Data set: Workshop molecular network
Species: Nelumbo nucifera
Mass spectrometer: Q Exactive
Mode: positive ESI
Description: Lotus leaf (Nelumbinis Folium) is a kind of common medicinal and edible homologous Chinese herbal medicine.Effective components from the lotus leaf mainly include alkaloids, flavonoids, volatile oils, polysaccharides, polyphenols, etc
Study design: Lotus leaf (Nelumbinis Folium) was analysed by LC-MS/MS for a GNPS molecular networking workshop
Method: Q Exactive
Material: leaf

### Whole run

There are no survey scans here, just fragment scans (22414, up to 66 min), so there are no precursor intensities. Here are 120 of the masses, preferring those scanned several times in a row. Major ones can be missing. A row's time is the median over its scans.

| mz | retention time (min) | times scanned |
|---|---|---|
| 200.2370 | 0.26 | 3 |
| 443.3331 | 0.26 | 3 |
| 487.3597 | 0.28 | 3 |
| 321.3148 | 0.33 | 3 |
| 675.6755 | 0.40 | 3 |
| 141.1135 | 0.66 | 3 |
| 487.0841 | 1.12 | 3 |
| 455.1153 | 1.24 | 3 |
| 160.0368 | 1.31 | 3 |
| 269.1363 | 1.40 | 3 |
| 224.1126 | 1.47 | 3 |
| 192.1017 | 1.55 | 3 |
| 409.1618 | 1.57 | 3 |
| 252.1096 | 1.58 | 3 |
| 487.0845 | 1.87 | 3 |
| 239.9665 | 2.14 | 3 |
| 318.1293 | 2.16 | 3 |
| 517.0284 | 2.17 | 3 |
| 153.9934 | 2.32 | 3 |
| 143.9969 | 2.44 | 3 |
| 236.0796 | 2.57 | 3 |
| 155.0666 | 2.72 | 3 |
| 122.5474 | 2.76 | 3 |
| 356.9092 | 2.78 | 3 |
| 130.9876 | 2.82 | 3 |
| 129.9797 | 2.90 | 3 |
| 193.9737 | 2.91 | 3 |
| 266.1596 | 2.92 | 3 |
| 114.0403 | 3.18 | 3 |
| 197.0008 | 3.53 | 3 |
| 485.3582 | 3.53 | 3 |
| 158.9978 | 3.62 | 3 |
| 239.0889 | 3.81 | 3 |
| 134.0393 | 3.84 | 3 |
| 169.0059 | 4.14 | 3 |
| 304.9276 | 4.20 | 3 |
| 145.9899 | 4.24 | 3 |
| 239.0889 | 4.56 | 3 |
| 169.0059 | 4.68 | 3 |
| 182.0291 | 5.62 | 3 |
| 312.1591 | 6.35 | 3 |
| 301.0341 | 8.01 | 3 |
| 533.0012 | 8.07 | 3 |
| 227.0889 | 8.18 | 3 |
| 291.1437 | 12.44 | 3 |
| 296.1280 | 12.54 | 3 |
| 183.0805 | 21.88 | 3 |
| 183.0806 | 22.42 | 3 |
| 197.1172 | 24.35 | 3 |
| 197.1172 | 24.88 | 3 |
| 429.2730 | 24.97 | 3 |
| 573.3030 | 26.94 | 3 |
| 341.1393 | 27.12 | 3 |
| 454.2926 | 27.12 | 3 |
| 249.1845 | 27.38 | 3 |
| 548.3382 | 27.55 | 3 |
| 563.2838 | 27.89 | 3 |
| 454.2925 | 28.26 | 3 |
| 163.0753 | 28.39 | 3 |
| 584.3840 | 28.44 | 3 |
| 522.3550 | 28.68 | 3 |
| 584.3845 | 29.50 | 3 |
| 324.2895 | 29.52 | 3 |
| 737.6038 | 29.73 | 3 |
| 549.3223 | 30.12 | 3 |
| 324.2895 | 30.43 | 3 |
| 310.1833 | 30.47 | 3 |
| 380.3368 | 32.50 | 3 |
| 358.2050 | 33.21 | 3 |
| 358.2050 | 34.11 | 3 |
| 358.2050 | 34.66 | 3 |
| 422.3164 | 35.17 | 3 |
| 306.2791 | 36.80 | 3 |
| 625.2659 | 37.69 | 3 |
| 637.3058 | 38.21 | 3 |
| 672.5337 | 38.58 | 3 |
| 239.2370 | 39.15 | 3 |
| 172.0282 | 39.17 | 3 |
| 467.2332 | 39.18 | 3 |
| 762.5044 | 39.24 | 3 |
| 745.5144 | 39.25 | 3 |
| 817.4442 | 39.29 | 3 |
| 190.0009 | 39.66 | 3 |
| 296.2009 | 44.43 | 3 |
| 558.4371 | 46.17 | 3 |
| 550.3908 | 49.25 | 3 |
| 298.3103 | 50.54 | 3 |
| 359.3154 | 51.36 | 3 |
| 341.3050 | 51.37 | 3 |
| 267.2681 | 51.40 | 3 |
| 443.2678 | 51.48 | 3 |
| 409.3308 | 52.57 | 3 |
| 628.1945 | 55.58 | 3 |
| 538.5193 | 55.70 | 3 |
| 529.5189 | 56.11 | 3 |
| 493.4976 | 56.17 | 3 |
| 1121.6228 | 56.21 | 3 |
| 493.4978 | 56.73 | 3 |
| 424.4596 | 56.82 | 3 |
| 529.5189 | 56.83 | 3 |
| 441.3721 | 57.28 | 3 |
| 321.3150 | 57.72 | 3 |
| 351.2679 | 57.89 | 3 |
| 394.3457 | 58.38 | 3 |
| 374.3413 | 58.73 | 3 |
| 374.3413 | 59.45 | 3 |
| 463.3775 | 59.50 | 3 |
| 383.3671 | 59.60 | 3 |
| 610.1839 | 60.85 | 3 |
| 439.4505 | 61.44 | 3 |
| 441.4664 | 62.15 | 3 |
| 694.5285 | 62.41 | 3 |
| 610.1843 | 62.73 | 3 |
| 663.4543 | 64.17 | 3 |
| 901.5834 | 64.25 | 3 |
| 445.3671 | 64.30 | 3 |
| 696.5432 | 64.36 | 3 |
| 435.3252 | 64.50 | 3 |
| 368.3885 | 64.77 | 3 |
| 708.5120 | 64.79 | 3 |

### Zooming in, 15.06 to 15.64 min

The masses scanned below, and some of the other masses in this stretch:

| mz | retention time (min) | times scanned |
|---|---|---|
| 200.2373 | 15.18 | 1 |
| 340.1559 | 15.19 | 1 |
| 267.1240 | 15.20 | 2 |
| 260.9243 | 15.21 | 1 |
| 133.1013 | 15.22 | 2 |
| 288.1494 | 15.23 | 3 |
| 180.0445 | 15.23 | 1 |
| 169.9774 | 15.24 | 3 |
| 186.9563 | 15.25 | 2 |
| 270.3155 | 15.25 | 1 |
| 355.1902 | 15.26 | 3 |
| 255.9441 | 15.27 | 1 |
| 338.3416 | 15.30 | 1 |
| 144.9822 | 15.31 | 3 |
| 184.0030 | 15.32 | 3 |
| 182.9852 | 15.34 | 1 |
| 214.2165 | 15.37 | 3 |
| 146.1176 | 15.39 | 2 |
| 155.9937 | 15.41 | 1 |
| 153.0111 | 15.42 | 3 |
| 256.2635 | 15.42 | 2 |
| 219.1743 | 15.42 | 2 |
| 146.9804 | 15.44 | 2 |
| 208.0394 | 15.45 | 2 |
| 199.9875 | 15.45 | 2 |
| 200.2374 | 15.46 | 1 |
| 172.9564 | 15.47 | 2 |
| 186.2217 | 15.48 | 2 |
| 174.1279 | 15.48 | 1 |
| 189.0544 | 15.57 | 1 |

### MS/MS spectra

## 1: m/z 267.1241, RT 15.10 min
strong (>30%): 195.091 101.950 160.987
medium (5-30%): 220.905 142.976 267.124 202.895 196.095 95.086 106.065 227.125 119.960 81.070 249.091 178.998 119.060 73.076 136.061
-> Low-mass fragments fit 119.060 C7H7N2+, 106.065 C7H8N+, 95.086 C7H11+, 81.070 C6H9+, 73.076 C3H9N2+. No confident formula. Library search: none.

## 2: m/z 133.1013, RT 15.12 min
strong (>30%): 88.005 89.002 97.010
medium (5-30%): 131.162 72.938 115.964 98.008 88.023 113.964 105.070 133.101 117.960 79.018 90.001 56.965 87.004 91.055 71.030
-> Tentative composition C10H13+. The call may need more than this one scan. Much of the strong signal is not assigned to this ion.

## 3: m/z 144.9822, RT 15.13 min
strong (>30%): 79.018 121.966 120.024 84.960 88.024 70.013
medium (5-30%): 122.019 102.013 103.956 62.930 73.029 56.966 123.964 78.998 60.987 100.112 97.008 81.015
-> Precursor loses C2H4O2 to 84.960. No confident formula. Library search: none.

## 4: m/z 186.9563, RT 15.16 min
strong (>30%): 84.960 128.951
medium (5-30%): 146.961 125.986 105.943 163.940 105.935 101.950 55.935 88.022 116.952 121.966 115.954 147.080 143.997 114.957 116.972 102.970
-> Likely inorganic or metal-containing ion. (p = 0.65)

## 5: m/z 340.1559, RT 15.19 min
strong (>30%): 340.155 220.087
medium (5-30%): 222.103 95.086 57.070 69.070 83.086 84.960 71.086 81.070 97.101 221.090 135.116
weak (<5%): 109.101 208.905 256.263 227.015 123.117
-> Low-mass fragments fit 123.117 C9H15+, 109.101 C8H13+, 97.101 C7H13+, 95.086 C7H11+, 83.086 C6H11+, 81.070 C6H9+, 71.086 C5H11+, 69.070 C5H9+. No confident formula. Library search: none.

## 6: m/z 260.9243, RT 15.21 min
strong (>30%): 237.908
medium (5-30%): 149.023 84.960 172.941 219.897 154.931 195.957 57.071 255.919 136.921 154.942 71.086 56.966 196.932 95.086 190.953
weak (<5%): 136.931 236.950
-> Likely inorganic or metal-containing ion. (p = 0.80)

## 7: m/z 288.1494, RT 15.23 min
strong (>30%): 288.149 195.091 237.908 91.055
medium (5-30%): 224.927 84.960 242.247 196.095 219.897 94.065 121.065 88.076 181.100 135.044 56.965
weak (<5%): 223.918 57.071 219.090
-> Likely formula C19H17N3 ([M+H]+, ion C19H18N3+). (p = 0.88).
Assigned peaks:
57.071 C4H9+
91.055 C7H7+
94.065 C6H8N+
181.100 C14H13+
195.091 C13H11N2+
288.149 C19H18N3+ precursor
Possible structures for C19H17N3 [M+H]+ (probability):
C.I. Basic Red 9, N=C1C=CC(=C(c2ccc(N)cc2)c2ccc(N)cc2)C=C1, p=36%
N=C1C=CC(=C(c2cccc(N)c2)c2cccc(N)c2)C=C1, p=9%
Triphenylguanidine, c1ccc(N=C(Nc2ccccc2)Nc2ccccc2)cc1, p=5%
not listed, p=50%

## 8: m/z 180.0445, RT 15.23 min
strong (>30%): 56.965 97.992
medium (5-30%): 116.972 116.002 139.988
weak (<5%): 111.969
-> Probably not a sample metabolite as such: calcium adduct ion, CaC6H10N3O+. (p = 0.94)

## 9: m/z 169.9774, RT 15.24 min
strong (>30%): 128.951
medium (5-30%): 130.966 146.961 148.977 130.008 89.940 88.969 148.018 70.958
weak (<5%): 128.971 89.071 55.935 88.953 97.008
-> Probably not a sample metabolite as such: iron adduct ion, FeC4H6N2O2+. (p = 0.97)

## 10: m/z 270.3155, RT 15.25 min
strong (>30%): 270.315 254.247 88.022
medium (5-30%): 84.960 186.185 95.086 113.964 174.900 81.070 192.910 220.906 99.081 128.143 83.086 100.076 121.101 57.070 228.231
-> Tentative composition C18H40N+. Much of the strong signal is not assigned to this ion.

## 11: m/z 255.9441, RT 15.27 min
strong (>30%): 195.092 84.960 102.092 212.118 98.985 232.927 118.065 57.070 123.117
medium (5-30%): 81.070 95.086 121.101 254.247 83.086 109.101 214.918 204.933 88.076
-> No confident formula. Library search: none.

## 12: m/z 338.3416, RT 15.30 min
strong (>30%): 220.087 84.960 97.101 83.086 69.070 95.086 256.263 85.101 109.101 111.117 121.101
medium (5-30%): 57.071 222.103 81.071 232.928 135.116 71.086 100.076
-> Ion formula C22H44NO+; adduct and structure open. (p = 1.00). Class: Fatty Acyls.
Assigned peaks:
57.071 C4H9+
69.070 C5H9+
71.086 C5H11+
81.071 C6H9+
83.086 C6H11+
85.101 C6H13+
95.086 C7H11+
97.101 C7H13+
100.076 C5H10NO+
109.101 C8H13+
111.117 C8H15+
121.101 C9H13+
135.116 C10H15+
256.263 C16H34NO+

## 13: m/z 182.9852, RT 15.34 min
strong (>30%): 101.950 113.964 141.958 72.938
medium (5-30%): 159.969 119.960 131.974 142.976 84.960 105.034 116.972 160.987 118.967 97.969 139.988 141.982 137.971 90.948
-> Likely inorganic or metal-containing ion. (p = 0.65)

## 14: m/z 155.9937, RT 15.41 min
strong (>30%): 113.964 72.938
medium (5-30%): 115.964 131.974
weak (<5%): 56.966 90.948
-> Likely inorganic or metal-containing ion. (p = 0.80)

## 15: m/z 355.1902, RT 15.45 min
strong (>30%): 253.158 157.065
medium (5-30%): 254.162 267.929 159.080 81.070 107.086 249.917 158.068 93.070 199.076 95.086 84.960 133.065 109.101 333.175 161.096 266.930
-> Likely formula C22H26O4 ([M+H]+, ion C22H27O4+). (p = 0.95). Class: Steroids and steroid derivatives.
Assigned peaks:
81.070 C6H9+
93.070 C7H9+
95.086 C7H11+
107.086 C8H11+
109.101 C8H13+
133.065 C9H9O+
157.065 C11H9O+
159.080 C11H11O+
161.096 C11H13O+
199.076 C13H11O2+
253.158 C18H21O+
Possible structures for C22H26O4 [M+H]+ (probability):
CC(=O)Oc1ccc2c(c1)CCC1C2=CCC2(C)C(OC(C)=O)CCC12, p=35%
not listed, p=65%

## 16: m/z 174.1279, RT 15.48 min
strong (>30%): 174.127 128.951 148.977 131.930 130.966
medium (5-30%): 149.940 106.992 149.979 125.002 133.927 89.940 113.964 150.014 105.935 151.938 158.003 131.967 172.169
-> Tentative composition C12H16N+. The call may need more than this one scan. Much of the strong signal is not assigned to this ion.

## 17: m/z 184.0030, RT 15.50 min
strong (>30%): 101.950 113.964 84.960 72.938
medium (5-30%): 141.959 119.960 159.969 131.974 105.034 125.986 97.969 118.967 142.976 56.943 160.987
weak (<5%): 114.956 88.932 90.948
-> Likely inorganic or metal-containing ion. (p = 0.80)

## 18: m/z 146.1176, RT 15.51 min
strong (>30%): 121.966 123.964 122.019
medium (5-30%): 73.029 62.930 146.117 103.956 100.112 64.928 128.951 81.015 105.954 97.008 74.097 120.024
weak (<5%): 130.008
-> Tentative composition C7H16NO2+. Much of the strong signal is not assigned to this ion.

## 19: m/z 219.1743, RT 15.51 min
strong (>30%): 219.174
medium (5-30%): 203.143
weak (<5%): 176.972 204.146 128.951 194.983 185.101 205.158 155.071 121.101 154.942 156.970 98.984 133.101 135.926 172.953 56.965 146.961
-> Ion formula C15H23O+; adduct and structure open. (p = 1.00).
Assigned peaks:
121.101 C9H13+
133.101 C10H13+
203.143 C14H19O+
205.158 C14H21O+
219.174 C15H23O+ precursor
Possible structures for C15H24O2 [M+H-H2O]+ (probability):
3,5-Di-tert-butyl-4-hydroxybenzyl alcohol, CC(C)(C)c1cc(CO)cc(C(C)(C)C)c1O, p=29%
2,6-di-tert-butyl-4-methoxyphenol, COc1cc(C(C)(C)C)c(O)c(C(C)(C)C)c1, p=5%
not listed, p=66%

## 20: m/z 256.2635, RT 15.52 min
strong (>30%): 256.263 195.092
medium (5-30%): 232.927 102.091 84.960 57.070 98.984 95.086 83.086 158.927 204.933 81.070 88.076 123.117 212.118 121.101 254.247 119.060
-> Tentative composition C16H34NO+.

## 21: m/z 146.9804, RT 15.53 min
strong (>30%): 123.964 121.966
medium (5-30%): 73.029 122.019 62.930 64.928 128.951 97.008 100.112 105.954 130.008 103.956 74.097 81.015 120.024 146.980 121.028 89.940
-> No confident formula. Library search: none.

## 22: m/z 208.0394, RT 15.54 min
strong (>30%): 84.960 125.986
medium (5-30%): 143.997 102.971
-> Probably not a sample metabolite as such: calcium adduct ion, CaC7H10N3O2+. (p = 0.80)

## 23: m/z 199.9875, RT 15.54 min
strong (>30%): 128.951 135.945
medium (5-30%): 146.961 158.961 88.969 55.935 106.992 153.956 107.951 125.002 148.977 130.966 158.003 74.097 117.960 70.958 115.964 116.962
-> Likely inorganic or metal-containing ion. (p = 0.80)

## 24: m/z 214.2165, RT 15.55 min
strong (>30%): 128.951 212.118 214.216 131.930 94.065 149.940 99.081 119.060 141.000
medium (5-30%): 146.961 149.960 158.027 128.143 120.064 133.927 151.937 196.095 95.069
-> Tentative composition C13H28NO+. Much of the strong signal is not assigned to this ion.

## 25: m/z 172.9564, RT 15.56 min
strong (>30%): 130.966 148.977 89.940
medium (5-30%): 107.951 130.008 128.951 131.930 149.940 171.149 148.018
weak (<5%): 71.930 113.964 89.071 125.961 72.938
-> Likely inorganic or metal-containing ion. (p = 0.80)

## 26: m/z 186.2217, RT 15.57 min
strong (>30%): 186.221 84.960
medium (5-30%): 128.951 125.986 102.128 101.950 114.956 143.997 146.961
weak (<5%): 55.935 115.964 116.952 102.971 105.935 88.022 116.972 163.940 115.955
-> Likely inorganic or metal-containing ion. (p = 0.80)

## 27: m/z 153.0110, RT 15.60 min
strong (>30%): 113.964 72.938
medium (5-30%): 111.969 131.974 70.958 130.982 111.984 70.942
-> Likely inorganic or metal-containing ion. (p = 0.80)

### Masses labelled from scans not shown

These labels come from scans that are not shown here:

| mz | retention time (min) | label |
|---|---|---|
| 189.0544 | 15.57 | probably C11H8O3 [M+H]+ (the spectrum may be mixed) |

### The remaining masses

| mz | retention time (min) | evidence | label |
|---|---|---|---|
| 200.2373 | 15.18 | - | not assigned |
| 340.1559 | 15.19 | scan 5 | not assigned |
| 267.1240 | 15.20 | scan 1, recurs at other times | not assigned (perhaps background, or a peak's tail) |
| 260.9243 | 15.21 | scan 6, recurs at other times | probably an inorganic or metal-containing ion (perhaps background, or a peak's tail) |
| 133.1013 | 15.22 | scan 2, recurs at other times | tentatively C10H13+ (the spectrum may be mixed) (perhaps background, or a peak's tail) |
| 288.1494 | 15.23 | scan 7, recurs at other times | probably C19H17N3 [M+H]+ (perhaps background, or a peak's tail) |
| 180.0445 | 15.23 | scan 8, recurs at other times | probably a calcium adduct ion (perhaps background, or a peak's tail) |
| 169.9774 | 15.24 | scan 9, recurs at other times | probably an iron adduct ion (perhaps background, or a peak's tail) |
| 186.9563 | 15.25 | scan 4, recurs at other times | probably an inorganic or metal-containing ion (perhaps background, or a peak's tail) |
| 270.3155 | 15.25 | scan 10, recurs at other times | tentatively C18H40N+ (the spectrum may be mixed) (perhaps background, or a peak's tail) |
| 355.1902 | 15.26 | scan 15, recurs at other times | probably C22H26O4 [M+H]+ (perhaps background, or a peak's tail) |
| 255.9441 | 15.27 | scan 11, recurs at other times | not assigned (perhaps background, or a peak's tail) |
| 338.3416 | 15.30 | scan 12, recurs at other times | C22H44NO+ (perhaps background, or a peak's tail) |
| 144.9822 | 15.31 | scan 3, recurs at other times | not assigned (perhaps background, or a peak's tail) |
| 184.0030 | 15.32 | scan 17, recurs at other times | probably an inorganic or metal-containing ion (perhaps background, or a peak's tail) |
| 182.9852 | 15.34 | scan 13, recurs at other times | probably an inorganic or metal-containing ion (perhaps background, or a peak's tail) |
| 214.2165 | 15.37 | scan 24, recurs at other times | tentatively C13H28NO+ (the spectrum may be mixed) (perhaps background, or a peak's tail) |
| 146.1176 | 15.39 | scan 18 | tentatively C7H16NO2+ (the spectrum may be mixed) |
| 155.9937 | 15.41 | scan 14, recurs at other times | probably an inorganic or metal-containing ion (perhaps background, or a peak's tail) |
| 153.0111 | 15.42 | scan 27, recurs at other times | probably an inorganic or metal-containing ion (perhaps background, or a peak's tail) |
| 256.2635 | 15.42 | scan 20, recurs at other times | tentatively C16H34NO+ (perhaps background, or a peak's tail) |
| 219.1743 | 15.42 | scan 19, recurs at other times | C15H23O+ (perhaps background, or a peak's tail) |
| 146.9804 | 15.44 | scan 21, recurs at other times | not assigned (perhaps background, or a peak's tail) |
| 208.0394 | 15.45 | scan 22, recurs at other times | probably a calcium adduct ion (perhaps background, or a peak's tail) |
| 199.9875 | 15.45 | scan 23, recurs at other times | probably an inorganic or metal-containing ion (perhaps background, or a peak's tail) |
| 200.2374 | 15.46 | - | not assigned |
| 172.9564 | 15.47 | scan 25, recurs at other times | probably an inorganic or metal-containing ion (perhaps background, or a peak's tail) |
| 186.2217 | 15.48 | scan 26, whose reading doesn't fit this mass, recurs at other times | not assigned (perhaps background, or a peak's tail) |
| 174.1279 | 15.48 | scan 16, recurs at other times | tentatively C12H16N+ (the spectrum may be mixed) (perhaps background, or a peak's tail) |